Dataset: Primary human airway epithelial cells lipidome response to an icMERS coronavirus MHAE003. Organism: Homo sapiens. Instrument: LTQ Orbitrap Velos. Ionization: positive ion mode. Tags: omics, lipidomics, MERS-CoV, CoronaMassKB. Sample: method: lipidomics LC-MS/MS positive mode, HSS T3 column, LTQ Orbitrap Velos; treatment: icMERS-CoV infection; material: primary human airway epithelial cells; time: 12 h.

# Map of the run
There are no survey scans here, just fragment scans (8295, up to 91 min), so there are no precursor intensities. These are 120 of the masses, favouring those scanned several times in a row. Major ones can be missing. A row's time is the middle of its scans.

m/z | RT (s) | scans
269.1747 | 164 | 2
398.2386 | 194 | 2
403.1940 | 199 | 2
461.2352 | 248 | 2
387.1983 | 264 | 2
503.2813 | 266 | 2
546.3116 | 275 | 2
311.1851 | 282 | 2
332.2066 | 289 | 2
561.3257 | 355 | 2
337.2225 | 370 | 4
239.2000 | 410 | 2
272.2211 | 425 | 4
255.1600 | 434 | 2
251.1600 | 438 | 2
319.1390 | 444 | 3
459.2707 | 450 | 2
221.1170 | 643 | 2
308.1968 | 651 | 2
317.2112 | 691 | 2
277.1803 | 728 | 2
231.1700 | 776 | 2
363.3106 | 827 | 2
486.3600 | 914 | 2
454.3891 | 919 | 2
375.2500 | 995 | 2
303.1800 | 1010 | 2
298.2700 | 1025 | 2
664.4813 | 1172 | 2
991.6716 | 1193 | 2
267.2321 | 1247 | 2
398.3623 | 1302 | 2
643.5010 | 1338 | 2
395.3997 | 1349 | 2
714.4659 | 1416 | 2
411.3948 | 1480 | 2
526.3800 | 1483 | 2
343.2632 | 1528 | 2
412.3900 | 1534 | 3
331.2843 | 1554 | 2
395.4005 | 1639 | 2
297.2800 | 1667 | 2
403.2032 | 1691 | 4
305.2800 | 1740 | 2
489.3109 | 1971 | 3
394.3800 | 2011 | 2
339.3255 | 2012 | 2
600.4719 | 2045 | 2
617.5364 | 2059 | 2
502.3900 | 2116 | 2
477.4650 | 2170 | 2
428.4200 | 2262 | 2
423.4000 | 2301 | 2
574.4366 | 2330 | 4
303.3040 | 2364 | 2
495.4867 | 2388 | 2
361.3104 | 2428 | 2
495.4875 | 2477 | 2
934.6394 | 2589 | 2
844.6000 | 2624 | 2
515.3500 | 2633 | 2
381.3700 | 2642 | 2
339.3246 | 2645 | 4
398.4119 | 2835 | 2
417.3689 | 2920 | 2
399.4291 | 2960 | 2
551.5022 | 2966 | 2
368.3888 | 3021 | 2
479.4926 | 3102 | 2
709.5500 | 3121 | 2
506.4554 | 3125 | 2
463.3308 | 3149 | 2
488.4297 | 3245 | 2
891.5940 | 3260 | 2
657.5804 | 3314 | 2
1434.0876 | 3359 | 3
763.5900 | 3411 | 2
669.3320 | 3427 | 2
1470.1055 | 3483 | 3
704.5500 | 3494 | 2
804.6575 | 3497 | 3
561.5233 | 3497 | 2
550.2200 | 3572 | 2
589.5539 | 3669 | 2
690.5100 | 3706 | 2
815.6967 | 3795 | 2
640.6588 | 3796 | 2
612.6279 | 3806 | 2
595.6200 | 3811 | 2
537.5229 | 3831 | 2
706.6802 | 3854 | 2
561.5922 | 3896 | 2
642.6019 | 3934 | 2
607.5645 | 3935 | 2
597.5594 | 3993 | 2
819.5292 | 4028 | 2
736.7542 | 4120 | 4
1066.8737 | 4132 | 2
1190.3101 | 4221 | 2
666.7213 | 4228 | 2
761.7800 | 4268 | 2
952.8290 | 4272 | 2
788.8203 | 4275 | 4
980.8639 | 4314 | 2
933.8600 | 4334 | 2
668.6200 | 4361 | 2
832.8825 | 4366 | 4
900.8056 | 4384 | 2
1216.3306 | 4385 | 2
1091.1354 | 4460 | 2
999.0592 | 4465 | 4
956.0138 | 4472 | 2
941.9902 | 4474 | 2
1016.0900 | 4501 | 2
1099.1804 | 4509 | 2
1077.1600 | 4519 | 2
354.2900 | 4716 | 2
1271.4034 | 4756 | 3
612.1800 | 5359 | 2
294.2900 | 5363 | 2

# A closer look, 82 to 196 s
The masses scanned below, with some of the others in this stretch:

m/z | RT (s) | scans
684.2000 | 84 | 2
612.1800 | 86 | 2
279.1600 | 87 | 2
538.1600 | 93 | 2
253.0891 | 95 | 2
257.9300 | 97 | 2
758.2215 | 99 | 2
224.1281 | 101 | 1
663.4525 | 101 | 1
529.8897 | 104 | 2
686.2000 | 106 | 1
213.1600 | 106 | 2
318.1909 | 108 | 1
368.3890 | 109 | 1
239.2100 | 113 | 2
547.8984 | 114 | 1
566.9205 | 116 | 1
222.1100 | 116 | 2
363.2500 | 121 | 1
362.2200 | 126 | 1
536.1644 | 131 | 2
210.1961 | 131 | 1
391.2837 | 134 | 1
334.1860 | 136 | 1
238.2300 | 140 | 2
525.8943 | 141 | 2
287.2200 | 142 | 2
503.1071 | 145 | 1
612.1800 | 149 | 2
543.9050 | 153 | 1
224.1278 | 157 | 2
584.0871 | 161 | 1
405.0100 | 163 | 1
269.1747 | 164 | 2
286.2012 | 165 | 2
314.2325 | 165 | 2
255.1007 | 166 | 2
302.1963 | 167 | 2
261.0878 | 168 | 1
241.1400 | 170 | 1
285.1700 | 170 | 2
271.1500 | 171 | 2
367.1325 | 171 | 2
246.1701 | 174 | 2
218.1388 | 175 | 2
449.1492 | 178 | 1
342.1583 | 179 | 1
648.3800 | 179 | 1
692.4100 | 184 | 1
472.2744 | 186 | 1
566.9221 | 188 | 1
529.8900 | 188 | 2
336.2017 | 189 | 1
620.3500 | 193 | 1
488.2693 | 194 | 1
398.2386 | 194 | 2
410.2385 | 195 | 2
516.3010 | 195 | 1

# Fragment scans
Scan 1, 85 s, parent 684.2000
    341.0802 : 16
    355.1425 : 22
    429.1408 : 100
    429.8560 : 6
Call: Likely siloxane background ion. A better scan would help confirm this.

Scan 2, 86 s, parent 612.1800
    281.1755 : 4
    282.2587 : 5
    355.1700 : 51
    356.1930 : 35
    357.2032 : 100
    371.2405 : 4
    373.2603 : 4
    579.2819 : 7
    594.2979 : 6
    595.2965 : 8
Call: Likely siloxane background ion. A better scan would help confirm this.

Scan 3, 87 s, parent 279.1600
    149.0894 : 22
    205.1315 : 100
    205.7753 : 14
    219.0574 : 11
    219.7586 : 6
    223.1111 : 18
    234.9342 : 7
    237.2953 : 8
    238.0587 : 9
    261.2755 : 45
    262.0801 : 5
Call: Composition C16H23O4+; not identified further. A better scan would help confirm this. Some main peaks are unassigned, so the spectrum may be mixed.

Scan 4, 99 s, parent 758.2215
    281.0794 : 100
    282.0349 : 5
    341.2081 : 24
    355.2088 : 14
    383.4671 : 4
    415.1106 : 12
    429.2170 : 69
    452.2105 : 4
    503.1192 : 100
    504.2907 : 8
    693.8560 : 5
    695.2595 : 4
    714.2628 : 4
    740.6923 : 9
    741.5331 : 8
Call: Likely siloxane background ion. A better scan would help confirm this.

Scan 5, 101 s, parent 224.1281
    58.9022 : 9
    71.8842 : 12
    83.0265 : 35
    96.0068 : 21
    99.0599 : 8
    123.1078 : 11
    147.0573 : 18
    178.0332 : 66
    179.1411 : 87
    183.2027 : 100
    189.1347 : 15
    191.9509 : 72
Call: Composition C12H18NO3+; not identified further. A better scan would help confirm this. Some main peaks are unassigned, so the spectrum may be mixed.

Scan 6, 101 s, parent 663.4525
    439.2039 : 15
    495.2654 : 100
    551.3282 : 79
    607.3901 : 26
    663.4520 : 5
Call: [M+H]+ of C42H63O4P, probably Tris(2,4-di-tert-butylphenyl)phosphate, CC(C)(C)c1ccc(OP(=O)(Oc2ccc(C(C)(C)C)cc2C(C)(C)C)Oc2ccc(C(C)(C)C)cc2C(C)(C)C)c(C(C)(C)C)c1.
Ranked candidates for C42H63O4P [M+H]+:
  Tris(2,4-di-tert-butylphenyl)phosphate, CC(C)(C)c1ccc(OP(=O)(Oc2ccc(C(C)(C)C)cc2C(C)(C)C)Oc2ccc(C(C)(C)C)cc2C(C)(C)C)c(C(C)(C)C)c1 80%
  tris(3,5-ditert-butylphenyl) phosphate, CC(C)(C)c1cc(OP(=O)(Oc2cc(C(C)(C)C)cc(C(C)(C)C)c2)Oc2cc(C(C)(C)C)cc(C(C)(C)C)c2)cc(C(C)(C)C)c1 4%
  none of these 16%
Annotated peaks:
  439.2039: C26H32O4P+
  495.2654: C30H40O4P+
  551.3282: C34H48O4P+
  607.3901: C38H56O4P+ (C4H8 lost)
  663.4520: precursor

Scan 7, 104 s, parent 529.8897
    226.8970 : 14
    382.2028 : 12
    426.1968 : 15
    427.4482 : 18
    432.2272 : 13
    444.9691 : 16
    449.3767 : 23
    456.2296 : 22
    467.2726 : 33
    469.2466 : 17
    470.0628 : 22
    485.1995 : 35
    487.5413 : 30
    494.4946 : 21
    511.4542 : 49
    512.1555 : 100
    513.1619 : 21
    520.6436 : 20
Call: Likely inorganic or metal-containing ion. A better scan would help confirm this.

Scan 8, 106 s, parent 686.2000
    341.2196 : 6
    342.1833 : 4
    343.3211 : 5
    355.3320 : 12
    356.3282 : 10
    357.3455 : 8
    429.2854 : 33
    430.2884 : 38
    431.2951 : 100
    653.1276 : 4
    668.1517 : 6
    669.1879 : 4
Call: Likely siloxane background ion. A better scan would help confirm this.

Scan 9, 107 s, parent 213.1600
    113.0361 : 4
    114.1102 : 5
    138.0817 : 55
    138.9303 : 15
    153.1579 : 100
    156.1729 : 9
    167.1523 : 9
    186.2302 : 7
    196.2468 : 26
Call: Composition C11H21N2O2+; not identified further. A better scan would help confirm this. Some main peaks are unassigned, so the spectrum may be mixed.

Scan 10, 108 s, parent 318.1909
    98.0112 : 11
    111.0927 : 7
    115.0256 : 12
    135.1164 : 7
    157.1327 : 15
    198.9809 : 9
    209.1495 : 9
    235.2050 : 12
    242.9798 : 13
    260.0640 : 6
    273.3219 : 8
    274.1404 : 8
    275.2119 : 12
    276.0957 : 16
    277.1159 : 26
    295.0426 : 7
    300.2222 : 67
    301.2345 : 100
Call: By mass alone: 135.1164 C10H15+, 111.0927 C6H11N2+.

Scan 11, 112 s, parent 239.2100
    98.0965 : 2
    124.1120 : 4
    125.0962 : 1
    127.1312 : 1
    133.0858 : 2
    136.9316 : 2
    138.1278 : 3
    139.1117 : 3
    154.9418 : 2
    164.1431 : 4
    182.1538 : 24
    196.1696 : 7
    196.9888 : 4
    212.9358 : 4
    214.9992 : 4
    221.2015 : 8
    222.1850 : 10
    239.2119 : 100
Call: Composition C14H27N2O+; not identified further.
Annotated peaks:
  98.0965: C6H12N+
  124.1120: C8H14N+
  125.0962: C8H13O+
  138.1278: C9H16N+
  139.1117: C9H15O+
  164.1431: C11H18N+ (C3H9NO lost)
  182.1538: C11H20NO+ (C3H7N lost)
  196.1696: C12H22NO+ (C2H5N lost)
  221.2015: C14H25N2+ (H2O lost)
  222.1850: C14H24NO+ (NH3 lost)
  239.2119: precursor

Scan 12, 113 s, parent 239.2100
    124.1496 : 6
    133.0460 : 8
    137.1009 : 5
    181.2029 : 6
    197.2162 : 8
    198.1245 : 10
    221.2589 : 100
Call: Composition C14H27N2O+; not identified further. A better scan would help confirm this. Some main peaks are unassigned, so the spectrum may be mixed.

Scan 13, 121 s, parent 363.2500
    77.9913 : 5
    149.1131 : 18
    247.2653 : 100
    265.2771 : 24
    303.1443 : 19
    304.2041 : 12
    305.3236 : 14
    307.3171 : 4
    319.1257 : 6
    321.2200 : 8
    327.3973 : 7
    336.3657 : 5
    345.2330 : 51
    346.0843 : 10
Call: Best ion formula, uncertain: C22H35O4+. A better scan would help confirm this. Some main peaks are unassigned, so the spectrum may be mixed.

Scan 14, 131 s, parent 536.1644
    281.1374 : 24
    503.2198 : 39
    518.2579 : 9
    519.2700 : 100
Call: Likely siloxane background ion. A better scan would help confirm this.

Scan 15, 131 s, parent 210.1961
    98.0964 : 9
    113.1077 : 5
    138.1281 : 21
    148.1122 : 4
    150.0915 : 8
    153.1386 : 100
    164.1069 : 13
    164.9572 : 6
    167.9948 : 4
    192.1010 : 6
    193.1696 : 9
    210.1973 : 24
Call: Best ion formula, uncertain: C12H24N3+. The call may need more than this one scan.
Annotated peaks:
  98.0964: C6H12N+
  113.1077: C6H13N2+ (C6H11N lost)
  138.1281: C9H16N+ (C3H8N2 lost)
  153.1386: C9H17N2+ (C3H7N lost)
  193.1696: C12H21N2+ (NH3 lost)
  210.1973: precursor

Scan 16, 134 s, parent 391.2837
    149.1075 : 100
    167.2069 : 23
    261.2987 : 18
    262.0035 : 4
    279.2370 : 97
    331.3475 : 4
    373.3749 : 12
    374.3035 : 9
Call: Best ion formula, uncertain: C24H39O4+. A better scan would help confirm this. Some main peaks are unassigned, so the spectrum may be mixed.

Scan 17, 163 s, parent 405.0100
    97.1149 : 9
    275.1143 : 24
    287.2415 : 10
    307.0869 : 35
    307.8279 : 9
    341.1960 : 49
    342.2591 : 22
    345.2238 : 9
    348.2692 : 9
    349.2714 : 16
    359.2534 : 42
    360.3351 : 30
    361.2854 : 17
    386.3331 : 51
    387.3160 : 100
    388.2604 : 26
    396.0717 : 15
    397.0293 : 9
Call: Best ion formula, uncertain: C9H15N2O12P2+. A better scan would help confirm this. Some main peaks are unassigned, so the spectrum may be mixed.

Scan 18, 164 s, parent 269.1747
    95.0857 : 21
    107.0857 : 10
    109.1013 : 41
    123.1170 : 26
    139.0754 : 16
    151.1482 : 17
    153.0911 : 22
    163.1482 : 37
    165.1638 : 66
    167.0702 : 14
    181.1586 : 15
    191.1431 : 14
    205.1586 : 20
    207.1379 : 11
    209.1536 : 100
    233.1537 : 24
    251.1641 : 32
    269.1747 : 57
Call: Composition C15H25O4+; not identified further.
Annotated peaks:
  95.0857: C7H11+
  107.0857: C8H11+
  109.1013: C8H13+
  123.1170: C9H15+
  139.0754: C8H11O2+
  151.1482: C11H19+
  153.0911: C9H13O2+
  163.1482: C12H19+
  165.1638: C12H21+
  167.0702: C9H11O3+
  181.1586: C12H21O+ (C3H4O3 lost)
  191.1431: C13H19O+ (C2H6O3 lost)
  205.1586: C14H21O+ (CH2O2 + H2O lost)
  207.1379: C13H19O2+ (C2H6O2 lost)
  209.1536: C13H21O2+ (C2H4O2 lost)
  233.1537: C15H21O2+ (2 H2O lost)
  251.1641: C15H23O3+ (H2O lost)
  269.1747: precursor

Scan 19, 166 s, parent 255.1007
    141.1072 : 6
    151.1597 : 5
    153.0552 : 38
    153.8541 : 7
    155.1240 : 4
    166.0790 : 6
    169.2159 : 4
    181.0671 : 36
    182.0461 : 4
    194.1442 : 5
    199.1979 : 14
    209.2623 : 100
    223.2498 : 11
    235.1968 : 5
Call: Best ion formula, uncertain: C8H19N2O5S+. A better scan would help confirm this. Some main peaks are unassigned, so the spectrum may be mixed.

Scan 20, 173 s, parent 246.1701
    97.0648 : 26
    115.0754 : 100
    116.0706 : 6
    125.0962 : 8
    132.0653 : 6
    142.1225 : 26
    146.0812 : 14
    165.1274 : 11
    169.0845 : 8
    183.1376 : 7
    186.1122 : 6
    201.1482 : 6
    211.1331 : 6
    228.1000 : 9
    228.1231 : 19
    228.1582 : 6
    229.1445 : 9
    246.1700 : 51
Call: Best ion formula, uncertain: C12H24NO4+.
Annotated peaks:
  97.0648: C6H9O+
  115.0754: C6H11O2+
  116.0706: C5H10NO2+
  125.0962: C8H13O+
  132.0653: C5H10NO3+
  142.1225: C8H16NO+
  146.0812: C6H12NO3+
  165.1274: C11H17O+
  183.1376: C11H19O2+ (CH5NO2 lost)
  186.1122: C9H16NO3+ (C3H8O lost)
  201.1482: C11H21O3+ (CH3NO lost)
  211.1331: C12H19O3+ (H2O + NH3 lost)
  228.1582: C12H22NO3+ (H2O lost)
  229.1445: C12H21O4+ (NH3 lost)
  246.1700: precursor

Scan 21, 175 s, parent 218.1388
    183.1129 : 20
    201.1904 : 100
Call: Best ion formula, uncertain: C10H20NO4+. Some main peaks are unassigned, so the spectrum may be mixed.

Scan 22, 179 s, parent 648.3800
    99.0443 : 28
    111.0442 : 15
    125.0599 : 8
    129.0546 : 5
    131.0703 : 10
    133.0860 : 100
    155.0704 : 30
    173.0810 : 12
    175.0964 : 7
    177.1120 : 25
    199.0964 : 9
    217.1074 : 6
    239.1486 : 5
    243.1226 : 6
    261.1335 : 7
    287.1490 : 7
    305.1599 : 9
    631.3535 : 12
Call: Ion C28H58NO15+, likely [M+NH4]+ of C28H54O15; structure open.
Annotated peaks:
  99.0443: C5H7O2+
  111.0442: C6H7O2+
  125.0599: C7H9O2+
  129.0546: C6H9O3+
  131.0703: C6H11O3+
  133.0860: C6H13O3+
  155.0704: C8H11O3+
  173.0810: C8H13O4+
  175.0964: C8H15O4+
  177.1120: C8H17O4+
  199.0964: C10H15O4+
  217.1074: C10H17O5+
  239.1486: C10H23O6+
  243.1226: C12H19O5+
  261.1335: C12H21O6+
  287.1490: C14H23O6+
  305.1599: C14H25O7+
  631.3535: C28H55O15+ (NH3 lost)

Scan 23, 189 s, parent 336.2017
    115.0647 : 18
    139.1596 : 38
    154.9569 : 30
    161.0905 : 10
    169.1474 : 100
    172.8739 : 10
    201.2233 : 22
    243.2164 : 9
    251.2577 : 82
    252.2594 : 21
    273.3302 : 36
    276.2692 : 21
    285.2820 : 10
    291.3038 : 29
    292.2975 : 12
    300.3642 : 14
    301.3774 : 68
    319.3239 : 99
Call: No annotation.

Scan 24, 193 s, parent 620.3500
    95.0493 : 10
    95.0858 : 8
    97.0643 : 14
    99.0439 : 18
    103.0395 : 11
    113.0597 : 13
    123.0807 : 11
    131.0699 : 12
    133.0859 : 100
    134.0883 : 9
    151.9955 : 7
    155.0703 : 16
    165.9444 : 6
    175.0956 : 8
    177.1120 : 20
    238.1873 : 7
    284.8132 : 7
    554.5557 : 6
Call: By mass alone: 103.0395 C4H7O3+, 95.0858 C7H11+.

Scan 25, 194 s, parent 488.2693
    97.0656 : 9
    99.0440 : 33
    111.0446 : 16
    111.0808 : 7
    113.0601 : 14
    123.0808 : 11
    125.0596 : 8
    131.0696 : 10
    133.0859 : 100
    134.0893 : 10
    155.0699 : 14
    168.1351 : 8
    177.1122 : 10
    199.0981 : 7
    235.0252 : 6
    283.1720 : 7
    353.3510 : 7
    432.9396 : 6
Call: Best ion formula, uncertain: C20H42NO12+.
Annotated peaks:
  97.0656: C6H9O+
  99.0440: C5H7O2+
  111.0446: C6H7O2+
  111.0808: C7H11O+
  113.0601: C6H9O2+
  123.0808: C8H11O+
  125.0596: C7H9O2+
  131.0696: C6H11O3+
  133.0859: C6H13O3+
  155.0699: C8H11O3+
  177.1122: C8H17O4+
  235.0252: C11H7O6+

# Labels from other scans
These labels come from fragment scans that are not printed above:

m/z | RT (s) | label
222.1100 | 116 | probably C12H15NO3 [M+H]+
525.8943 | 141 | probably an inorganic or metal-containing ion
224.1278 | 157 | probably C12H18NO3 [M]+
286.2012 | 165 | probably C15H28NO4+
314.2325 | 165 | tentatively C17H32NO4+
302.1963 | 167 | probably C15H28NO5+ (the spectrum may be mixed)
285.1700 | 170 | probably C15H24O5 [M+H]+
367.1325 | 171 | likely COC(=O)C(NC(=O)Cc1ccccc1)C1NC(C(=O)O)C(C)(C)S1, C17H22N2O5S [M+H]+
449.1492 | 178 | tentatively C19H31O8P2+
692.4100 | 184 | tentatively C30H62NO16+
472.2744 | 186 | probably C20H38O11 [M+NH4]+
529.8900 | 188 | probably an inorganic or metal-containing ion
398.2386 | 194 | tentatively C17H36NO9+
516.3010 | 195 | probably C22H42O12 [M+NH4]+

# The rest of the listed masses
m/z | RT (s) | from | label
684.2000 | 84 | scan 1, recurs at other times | probably a siloxane background ion (perhaps background, or a peak's tail)
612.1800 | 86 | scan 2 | probably a siloxane background ion
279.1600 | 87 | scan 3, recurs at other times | probably C16H23O4+ (the spectrum may be mixed) (perhaps background, or a peak's tail)
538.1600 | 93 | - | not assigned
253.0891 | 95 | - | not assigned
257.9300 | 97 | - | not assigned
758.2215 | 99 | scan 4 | probably a siloxane background ion
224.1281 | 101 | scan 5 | probably C12H18NO3+ (the spectrum may be mixed)
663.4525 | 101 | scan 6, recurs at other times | likely Tris(2,4-di-tert-butylphenyl)phosphate, C42H63O4P [M+H]+, usually a lab contaminant (perhaps background, or a peak's tail)
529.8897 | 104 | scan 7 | probably an inorganic or metal-containing ion
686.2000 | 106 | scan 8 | probably a siloxane background ion
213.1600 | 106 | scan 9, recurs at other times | probably C11H21N2O2+ (the spectrum may be mixed) (perhaps background, or a peak's tail)
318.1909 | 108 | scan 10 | not assigned
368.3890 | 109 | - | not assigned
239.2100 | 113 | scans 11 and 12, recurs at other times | C14H27N2O+ (perhaps background, or a peak's tail)
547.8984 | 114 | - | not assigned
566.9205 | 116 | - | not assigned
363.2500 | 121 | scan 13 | tentatively C22H35O4+ (the spectrum may be mixed)
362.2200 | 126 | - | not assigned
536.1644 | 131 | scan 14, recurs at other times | probably a siloxane background ion (perhaps background, or a peak's tail)
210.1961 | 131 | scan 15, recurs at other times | tentatively C12H24N3+ (perhaps background, or a peak's tail)
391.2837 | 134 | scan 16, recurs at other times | tentatively C24H39O4+ (the spectrum may be mixed) (perhaps background, or a peak's tail)
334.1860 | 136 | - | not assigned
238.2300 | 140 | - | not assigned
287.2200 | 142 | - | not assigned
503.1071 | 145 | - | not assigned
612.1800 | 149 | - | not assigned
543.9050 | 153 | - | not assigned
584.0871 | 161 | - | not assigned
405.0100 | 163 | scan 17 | tentatively C9H15N2O12P2+ (the spectrum may be mixed)
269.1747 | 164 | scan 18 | C15H25O4+
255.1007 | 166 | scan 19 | tentatively C8H19N2O5S+ (the spectrum may be mixed)
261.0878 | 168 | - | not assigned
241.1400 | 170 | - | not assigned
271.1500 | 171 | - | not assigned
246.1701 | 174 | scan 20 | tentatively C12H24NO4+
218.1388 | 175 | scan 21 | tentatively C10H20NO4+ (the spectrum may be mixed)
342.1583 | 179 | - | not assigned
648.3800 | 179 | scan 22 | probably C28H54O15 [M+NH4]+
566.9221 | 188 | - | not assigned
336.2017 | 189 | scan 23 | not assigned
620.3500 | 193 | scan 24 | not assigned
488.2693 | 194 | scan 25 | tentatively C20H42NO12+
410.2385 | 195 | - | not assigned